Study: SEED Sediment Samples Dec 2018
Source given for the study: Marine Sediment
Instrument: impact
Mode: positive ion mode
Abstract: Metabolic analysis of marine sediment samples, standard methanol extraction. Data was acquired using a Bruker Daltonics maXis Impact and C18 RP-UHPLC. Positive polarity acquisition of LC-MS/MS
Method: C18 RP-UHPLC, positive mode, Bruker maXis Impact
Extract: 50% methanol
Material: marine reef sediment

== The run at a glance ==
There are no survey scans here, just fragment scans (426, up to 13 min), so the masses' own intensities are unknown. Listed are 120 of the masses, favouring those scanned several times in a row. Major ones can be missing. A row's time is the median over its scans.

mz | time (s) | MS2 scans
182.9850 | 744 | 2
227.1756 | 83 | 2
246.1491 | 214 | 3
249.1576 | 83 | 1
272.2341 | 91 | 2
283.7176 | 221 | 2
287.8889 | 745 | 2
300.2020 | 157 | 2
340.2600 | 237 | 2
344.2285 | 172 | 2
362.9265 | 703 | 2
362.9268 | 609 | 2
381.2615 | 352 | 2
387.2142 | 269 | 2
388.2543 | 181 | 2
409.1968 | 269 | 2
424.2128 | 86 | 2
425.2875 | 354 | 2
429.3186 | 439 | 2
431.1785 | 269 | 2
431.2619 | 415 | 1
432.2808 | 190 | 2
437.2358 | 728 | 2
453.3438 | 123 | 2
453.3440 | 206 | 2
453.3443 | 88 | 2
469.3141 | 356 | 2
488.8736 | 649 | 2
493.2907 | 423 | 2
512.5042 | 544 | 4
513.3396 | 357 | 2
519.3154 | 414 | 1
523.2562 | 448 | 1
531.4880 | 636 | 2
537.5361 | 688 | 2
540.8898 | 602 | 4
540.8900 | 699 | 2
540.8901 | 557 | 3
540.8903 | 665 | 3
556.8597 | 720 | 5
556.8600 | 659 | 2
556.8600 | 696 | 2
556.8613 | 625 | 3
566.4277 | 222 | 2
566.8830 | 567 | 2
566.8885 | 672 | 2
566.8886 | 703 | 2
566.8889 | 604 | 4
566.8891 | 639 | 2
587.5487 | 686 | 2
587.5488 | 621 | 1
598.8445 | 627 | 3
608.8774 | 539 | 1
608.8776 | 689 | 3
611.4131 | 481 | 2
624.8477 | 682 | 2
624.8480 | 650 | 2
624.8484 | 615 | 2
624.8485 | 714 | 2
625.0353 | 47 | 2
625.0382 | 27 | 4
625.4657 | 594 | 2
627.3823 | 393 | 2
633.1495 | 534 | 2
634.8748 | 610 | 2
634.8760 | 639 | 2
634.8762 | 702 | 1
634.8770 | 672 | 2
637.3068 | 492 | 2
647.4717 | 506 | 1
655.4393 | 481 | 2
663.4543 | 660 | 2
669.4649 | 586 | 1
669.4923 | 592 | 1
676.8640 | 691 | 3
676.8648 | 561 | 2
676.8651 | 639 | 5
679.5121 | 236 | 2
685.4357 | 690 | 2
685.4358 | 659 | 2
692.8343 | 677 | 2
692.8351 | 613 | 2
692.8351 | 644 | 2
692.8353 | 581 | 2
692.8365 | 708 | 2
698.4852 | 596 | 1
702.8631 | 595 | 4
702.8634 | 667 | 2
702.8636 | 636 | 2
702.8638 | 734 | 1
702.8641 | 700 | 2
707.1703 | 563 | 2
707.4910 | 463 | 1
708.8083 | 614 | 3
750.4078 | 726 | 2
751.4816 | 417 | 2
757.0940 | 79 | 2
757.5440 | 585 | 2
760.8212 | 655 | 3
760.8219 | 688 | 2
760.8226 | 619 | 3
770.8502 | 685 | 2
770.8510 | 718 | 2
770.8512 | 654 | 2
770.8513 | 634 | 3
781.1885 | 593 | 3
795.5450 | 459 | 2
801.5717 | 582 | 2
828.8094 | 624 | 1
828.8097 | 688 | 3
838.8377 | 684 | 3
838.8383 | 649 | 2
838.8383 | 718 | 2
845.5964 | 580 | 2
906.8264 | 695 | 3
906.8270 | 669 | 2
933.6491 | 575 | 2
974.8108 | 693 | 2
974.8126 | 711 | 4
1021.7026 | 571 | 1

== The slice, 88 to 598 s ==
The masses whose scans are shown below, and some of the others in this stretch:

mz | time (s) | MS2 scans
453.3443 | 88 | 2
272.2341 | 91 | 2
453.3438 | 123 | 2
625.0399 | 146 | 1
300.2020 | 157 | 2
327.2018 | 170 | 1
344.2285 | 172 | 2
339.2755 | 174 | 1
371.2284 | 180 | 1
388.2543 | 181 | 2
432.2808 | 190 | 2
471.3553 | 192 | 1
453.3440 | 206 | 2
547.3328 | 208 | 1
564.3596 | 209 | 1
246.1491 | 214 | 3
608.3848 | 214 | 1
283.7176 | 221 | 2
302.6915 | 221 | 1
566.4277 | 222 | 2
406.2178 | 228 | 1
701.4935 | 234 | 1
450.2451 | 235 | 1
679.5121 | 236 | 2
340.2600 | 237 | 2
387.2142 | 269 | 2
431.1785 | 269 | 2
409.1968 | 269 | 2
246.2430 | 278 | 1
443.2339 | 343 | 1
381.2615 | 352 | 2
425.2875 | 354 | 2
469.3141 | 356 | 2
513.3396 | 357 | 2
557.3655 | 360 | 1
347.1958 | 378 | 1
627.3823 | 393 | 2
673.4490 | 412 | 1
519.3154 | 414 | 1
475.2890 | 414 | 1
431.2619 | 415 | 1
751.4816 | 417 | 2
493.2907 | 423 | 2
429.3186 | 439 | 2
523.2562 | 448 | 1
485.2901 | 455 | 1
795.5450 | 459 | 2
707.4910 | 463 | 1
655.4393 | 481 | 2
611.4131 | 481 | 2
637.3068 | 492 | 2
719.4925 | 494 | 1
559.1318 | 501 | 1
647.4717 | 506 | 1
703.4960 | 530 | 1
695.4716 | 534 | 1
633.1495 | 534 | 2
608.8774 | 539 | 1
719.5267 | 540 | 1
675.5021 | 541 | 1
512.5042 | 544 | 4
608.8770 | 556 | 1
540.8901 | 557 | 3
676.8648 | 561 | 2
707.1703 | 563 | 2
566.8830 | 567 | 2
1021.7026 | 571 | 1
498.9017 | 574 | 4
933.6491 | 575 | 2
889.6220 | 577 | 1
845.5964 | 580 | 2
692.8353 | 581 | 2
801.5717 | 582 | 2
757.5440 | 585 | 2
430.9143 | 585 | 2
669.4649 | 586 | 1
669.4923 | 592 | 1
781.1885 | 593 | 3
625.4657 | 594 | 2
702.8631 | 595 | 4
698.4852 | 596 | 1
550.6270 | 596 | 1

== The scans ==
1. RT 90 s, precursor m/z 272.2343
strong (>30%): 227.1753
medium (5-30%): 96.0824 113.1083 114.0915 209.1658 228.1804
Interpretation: Mass differences fit C2H7N to 227.1753.

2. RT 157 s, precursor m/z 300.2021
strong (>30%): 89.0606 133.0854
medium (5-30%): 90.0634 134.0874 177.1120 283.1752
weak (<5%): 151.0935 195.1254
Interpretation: The ion is C12H30NO7+. A better scan would help confirm this.

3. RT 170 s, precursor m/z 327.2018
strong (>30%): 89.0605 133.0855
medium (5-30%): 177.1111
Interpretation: [M+H]+ of C14H30O8, probably heptaethylene glycol, OCCOCCOCCOCCOCCOCCOCCO. A better scan would help confirm this. Confidence 0.90.
Peaks:
89.0605: C4H9O2+
133.0855: C6H13O3+
177.1111: C8H17O4+
Possible structures for C14H30O8 [M+H]+ (probability):
heptaethylene glycol, OCCOCCOCCOCCOCCOCCOCCO 90%
something else 10%

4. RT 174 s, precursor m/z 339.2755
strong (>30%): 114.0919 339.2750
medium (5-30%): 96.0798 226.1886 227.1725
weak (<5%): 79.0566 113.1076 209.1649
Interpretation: Tentative composition C18H35N4O2+. Another ion of the same compound would help confirm this. Confidence 0.54.
Peaks:
96.0798: C6H10N+
113.1076: C6H13N2+
114.0919: C6H12NO+
209.1649: C12H21N2O+
339.2750: C18H35N4O2+ (precursor)

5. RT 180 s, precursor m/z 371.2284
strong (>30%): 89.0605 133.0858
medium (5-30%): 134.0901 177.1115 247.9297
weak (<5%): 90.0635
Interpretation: Tentative composition C16H35O9+. Another ion of the same compound would help confirm this. Confidence 0.83.
Peaks:
89.0605: C4H9O2+
133.0858: C6H13O3+
177.1115: C8H17O4+

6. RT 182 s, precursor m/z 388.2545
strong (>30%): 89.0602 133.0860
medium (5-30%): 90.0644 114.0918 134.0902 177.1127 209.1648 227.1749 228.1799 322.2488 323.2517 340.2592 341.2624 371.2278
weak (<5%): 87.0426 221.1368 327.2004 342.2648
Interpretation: [M+NH4]+ of C16H34O9, probably Octaethylene glycol, OCCOCCOCCOCCOCCOCCOCCOCCO. Confidence 0.89. Likely class: Organooxygen compounds.
Peaks:
89.0602: C4H9O2+
133.0860: C6H13O3+
177.1127: C8H17O4+
327.2004: C14H31O8+ loss of C2H7NO
371.2278: C16H35O9+ loss of NH3
Possible structures for C16H34O9 [M+NH4]+ (probability):
Octaethylene glycol, OCCOCCOCCOCCOCCOCCOCCOCCO 89%
something else 11%

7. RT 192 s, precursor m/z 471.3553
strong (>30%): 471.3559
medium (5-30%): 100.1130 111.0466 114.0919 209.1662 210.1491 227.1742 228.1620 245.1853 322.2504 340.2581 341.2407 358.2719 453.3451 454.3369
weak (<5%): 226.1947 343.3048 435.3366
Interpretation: The ion is C24H47N4O5+. Confidence 1.00. Likely class: Fatty Acyls.
Peaks:
114.0919: C6H12NO+
210.1491: C12H20NO2+
227.1742: C12H23N2O2+
228.1620: C15H20N2+•
245.1853: C12H25N2O3+
322.2504: C20H34O3+•
340.2581: C18H34N3O3+
471.3559: C24H47N4O5+ (precursor)

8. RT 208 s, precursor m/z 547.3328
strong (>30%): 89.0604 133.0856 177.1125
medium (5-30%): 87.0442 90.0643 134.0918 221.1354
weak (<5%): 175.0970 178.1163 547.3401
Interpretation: [M+H]+ of C24H50O13, probably dodecaethylene glycol, OCCOCCOCCOCCOCCOCCOCCOCCOCCOCCOCCOCCO. Confidence 0.83. Likely class: Organooxygen compounds.
Peaks:
87.0442: C4H7O2+
89.0604: C4H9O2+
133.0856: C6H13O3+
177.1125: C8H17O4+
Possible structures for C24H50O13 [M+H]+ (probability):
dodecaethylene glycol, OCCOCCOCCOCCOCCOCCOCCOCCOCCOCCOCCOCCO 83%
something else 17%

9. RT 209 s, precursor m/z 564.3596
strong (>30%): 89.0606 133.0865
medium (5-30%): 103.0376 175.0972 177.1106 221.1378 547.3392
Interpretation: Appears at about the same time as scan 8, and the two masses fit one molecule, C24H50O13, as [M+H]+ there and [M+NH4]+ here. Tentatively dodecaethylene glycol, OCCOCCOCCOCCOCCOCCOCCOCCOCCOCCOCCOCCO (C24H50O13, [M+NH4]+). A better scan would help confirm this. Confidence 0.59.
Peaks:
89.0606: C4H9O2+
133.0865: C6H13O3+
175.0972: C8H15O4+
221.1378: C10H21O5+
Possible structures for C24H50O13 [M+NH4]+ (probability):
dodecaethylene glycol, OCCOCCOCCOCCOCCOCCOCCOCCOCCOCCOCCOCCO 59%
something else 41%

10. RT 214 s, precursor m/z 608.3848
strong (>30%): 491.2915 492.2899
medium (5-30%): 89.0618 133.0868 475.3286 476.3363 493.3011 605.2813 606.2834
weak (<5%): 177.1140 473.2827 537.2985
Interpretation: The ion is C26H58NO14+. A better scan would help confirm this.

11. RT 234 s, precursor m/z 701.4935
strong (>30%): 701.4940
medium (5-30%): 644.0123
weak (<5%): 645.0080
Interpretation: Tentative composition C36H66N6NaO6+. Another ion of the same compound would help confirm this.

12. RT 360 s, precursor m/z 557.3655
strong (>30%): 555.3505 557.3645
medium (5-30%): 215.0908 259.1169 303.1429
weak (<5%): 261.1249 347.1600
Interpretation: Candidate ion formulas, none certain: C28H54NaO9+ 0.41.

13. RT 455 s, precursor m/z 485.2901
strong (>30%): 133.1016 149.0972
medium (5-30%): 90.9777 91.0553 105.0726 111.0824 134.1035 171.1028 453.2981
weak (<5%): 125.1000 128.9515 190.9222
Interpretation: Tentatively CCCc1ccc(C2OC(C(O)CO)C3OC(c4ccc(CCC)cc4)OC(CCC)C3O2)cc1 (C29H40O6, [M+H]+). A better scan would help confirm this. Confidence 0.56.
Peaks:
133.1016: C10H13+
Possible structures for C29H40O6 [M+H]+ (probability):
CCCc1ccc(C2OC(C(O)CO)C3OC(c4ccc(CCC)cc4)OC(CCC)C3O2)cc1 56%
something else 44%

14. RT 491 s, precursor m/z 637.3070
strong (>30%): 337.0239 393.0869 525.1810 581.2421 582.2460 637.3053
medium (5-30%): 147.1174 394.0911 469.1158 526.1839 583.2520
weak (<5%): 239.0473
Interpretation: Tentative composition C33H51O8P2+. Confidence 0.58.
Peaks:
147.1174: C11H15+
239.0473: C11H12O4P+
337.0239: C11H15O8P2+
393.0869: C15H23O8P2+
469.1158: C21H27O8P2+
525.1810: C25H35O8P2+
581.2421: C29H43O8P2+ loss of C4H8
637.3053: C33H51O8P2+ (precursor)
Possible structures for C33H50O8P2 [M+H]+ (probability):
CC(C)(C)c1ccc(OP2(=O)OCC3(CO2)COP(=O)(Oc2ccc(C(C)(C)C)cc2C(C)(C)C)OC3)c(C(C)(C)C)c1 47%
something else 53%

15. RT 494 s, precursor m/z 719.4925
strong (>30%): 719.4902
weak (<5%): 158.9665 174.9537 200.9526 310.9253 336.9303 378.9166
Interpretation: Tentative composition C36H72NaO12+. Another ion of the same compound would help confirm this.

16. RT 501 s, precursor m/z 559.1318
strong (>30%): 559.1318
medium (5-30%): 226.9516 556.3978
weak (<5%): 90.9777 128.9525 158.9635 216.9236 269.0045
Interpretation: Reads as siloxane background ion. A better scan would help confirm this. Confidence 0.93.

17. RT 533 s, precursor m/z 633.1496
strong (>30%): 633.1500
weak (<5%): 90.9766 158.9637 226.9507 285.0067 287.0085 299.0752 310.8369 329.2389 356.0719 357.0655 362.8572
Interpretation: Tentative composition C33H31Cl2N4O3S+. A better scan would help confirm this.

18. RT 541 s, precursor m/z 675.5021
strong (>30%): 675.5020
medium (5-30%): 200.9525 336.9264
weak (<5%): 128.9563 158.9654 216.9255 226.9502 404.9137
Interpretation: Reads as inorganic or metal-containing ion. Confidence 0.80.

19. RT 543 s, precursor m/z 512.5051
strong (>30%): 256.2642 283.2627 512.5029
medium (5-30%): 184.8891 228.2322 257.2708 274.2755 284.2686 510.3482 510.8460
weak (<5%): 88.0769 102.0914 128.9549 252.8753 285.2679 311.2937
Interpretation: The ion is C32H66NO3+.

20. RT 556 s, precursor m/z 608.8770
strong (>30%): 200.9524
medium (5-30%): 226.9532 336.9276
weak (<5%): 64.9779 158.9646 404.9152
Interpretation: Reads as inorganic or metal-containing ion. Confidence 0.80.

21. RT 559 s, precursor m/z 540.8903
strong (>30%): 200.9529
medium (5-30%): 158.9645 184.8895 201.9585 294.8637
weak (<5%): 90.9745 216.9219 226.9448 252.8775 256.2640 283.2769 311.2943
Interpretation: Reads as inorganic or metal-containing ion. Confidence 0.80.

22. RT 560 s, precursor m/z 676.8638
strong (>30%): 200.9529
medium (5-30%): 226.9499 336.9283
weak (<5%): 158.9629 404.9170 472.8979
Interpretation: Reads as inorganic or metal-containing ion. Confidence 0.80.

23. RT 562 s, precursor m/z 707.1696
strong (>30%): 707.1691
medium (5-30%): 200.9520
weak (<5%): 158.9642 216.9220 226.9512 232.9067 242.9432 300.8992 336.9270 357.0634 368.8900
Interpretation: Reads as siloxane background ion. A better scan would help confirm this. Confidence 0.93.

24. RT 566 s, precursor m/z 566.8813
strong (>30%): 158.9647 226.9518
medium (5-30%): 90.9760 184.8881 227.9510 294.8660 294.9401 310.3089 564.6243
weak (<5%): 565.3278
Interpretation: Reads as inorganic or metal-containing ion. Confidence 0.80.

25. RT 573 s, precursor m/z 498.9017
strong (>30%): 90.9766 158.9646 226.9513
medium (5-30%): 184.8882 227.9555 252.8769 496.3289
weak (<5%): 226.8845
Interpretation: Reads as salt cluster ion. Confidence 0.96.

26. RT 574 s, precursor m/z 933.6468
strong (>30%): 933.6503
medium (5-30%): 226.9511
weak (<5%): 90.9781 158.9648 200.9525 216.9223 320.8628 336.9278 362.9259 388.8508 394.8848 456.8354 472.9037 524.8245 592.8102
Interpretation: Tentative composition C48H94NaO15+. Another ion of the same compound would help confirm this.

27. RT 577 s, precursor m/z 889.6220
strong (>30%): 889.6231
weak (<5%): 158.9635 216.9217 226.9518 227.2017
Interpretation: Tentative composition C46H90NaO14+. A better scan would help confirm this.

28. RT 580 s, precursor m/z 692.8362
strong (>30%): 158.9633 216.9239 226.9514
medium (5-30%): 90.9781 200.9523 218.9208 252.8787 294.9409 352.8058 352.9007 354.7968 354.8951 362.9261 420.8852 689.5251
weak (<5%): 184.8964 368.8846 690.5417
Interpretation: Reads as inorganic or metal-containing ion. Confidence 0.80.

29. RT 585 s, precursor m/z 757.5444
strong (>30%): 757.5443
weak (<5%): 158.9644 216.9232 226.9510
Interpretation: Tentative composition C40H78NaO11+. Another ion of the same compound would help confirm this.

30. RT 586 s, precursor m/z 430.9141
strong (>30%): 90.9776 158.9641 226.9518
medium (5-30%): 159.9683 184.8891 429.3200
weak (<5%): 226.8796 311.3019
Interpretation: Reads as salt cluster ion. Confidence 0.84.

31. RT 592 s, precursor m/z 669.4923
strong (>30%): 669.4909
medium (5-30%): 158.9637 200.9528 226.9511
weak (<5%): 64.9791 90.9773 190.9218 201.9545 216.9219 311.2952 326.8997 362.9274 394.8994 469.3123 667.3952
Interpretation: Tentative composition C36H70NaO9+. Another ion of the same compound would help confirm this.

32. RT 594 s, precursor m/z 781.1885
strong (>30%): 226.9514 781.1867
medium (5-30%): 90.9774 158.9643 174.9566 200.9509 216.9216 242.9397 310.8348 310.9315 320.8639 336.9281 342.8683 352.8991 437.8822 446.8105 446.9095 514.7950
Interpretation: Reads as siloxane background ion. A better scan would help confirm this. Confidence 0.93.

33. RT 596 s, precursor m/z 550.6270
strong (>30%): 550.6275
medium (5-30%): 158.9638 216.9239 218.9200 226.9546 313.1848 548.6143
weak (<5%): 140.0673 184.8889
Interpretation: Reads as inorganic or metal-containing ion. Confidence 0.65.

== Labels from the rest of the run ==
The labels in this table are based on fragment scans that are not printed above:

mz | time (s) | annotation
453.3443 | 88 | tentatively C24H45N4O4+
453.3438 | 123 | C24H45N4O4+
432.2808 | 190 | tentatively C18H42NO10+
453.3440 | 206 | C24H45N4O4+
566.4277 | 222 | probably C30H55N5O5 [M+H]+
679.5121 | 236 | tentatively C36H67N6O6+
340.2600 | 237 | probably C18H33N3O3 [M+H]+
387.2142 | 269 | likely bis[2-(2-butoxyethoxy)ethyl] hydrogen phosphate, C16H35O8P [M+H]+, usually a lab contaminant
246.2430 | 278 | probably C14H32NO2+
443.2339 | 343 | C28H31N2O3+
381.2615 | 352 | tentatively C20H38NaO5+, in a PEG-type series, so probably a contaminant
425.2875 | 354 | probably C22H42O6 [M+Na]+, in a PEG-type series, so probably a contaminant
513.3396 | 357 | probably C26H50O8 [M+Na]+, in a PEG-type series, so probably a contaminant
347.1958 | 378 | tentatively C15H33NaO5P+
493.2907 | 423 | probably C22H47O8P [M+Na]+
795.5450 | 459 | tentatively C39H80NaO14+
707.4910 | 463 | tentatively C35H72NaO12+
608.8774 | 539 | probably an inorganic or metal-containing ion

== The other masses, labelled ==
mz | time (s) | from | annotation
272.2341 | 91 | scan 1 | unknown
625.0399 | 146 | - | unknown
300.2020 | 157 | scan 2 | probably C12H30NO7+
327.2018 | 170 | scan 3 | likely heptaethylene glycol, C14H30O8 [M+H]+, usually a lab contaminant
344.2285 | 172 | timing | probably [M+NH4]+ of the molecule that gives 327.2018 (likely heptaethylene glycol), usually a lab contaminant
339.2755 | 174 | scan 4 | tentatively C18H35N4O2+
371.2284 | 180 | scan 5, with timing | probably [M+H]+ of the molecule that gives 388.2543 (likely Octaethylene glycol), usually a lab contaminant
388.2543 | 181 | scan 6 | likely Octaethylene glycol, C16H34O9 [M+NH4]+, usually a lab contaminant
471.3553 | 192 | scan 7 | C24H47N4O5+
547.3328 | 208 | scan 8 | likely dodecaethylene glycol, C24H50O13 [M+H]+, usually a lab contaminant
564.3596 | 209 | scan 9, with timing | probably [M+NH4]+ of the molecule that gives 547.3328 (likely dodecaethylene glycol), usually a lab contaminant
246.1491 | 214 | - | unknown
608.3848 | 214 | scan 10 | probably C26H58NO14+
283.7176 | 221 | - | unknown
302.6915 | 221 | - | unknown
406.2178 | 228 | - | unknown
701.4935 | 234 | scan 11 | tentatively C36H66N6NaO6+
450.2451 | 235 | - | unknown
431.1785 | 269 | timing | probably [M+2Na-H]+ of the molecule that gives 387.2142 (C16H35O8P), usually a lab contaminant
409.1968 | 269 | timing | probably [M+Na]+ of the molecule that gives 387.2142 (C16H35O8P), usually a lab contaminant
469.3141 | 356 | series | probably a PEG-type polymer or detergent, in a series 44.026 Da apart in neutral mass
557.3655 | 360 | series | probably a PEG-type polymer or detergent, in a series 44.026 Da apart in neutral mass
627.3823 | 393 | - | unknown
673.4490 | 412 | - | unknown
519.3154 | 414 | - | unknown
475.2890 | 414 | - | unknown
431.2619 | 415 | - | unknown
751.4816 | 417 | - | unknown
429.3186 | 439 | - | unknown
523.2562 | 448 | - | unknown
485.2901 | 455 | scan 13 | tentatively CCCc1ccc(C2OC(C(O)CO)C3OC(c4ccc(CCC)cc4)OC(CCC)C3O2)cc1, C29H40O6 [M+H]+
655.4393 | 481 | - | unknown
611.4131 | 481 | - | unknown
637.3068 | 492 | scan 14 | tentatively C33H51O8P2+
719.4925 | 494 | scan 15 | tentatively C36H72NaO12+
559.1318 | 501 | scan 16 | probably a siloxane background ion
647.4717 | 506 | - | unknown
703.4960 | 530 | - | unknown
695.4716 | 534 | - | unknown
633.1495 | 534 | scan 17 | tentatively C33H31Cl2N4O3S+
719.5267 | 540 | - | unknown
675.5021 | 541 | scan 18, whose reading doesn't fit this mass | unknown
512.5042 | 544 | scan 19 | probably C32H66NO3+
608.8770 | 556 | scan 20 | probably an inorganic or metal-containing ion
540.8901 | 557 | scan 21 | probably an inorganic or metal-containing ion
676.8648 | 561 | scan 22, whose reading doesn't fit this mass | unknown
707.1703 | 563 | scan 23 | probably a siloxane background ion
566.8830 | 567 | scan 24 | probably an inorganic or metal-containing ion
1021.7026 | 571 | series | probably a PEG-type polymer or detergent, in a series 44.026 Da apart in neutral mass
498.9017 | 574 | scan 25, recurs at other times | probably a salt cluster ion (perhaps background, or a peak's tail)
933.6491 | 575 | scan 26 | tentatively C48H94NaO15+, in a PEG-type series, so probably a contaminant
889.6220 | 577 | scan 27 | tentatively C46H90NaO14+, in a PEG-type series, so probably a contaminant
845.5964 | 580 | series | probably a PEG-type polymer or detergent, in a series 44.026 Da apart in neutral mass
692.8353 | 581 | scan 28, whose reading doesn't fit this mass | unknown
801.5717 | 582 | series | probably a PEG-type polymer or detergent, in a series 44.026 Da apart in neutral mass
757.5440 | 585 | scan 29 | tentatively C40H78NaO11+, in a PEG-type series, so probably a contaminant
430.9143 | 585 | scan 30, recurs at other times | probably a salt cluster ion (perhaps background, or a peak's tail)
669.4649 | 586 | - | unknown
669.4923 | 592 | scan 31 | tentatively C36H70NaO9+, in a PEG-type series, so probably a contaminant
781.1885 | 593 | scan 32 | probably a siloxane background ion
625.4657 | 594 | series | probably a PEG-type polymer or detergent, in a series 44.026 Da apart in neutral mass
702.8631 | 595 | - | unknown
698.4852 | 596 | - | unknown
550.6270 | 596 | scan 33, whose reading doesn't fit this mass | unknown

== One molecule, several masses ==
- At 170 s, 2 masses probably come from one molecule, likely heptaethylene glycol (C14H30O8), usually a lab contaminant: 327.2018 [M+H]+ and 344.2285 [M+NH4]+.
- At 181 s, 2 masses probably come from one molecule, likely Octaethylene glycol (C16H34O9), usually a lab contaminant: 388.2543 [M+NH4]+ and 371.2284 [M+H]+.
- At 208 s, 2 masses probably come from one molecule, likely dodecaethylene glycol (C24H50O13), usually a lab contaminant: 547.3328 [M+H]+ and 564.3596 [M+NH4]+.
- At 269 s, 3 masses probably come from one molecule, likely bis[2-(2-butoxyethoxy)ethyl] hydrogen phosphate (C16H35O8P), usually a lab contaminant: 387.2142 [M+H]+, 409.1968 [M+Na]+ and 431.1785 [M+2Na-H]+.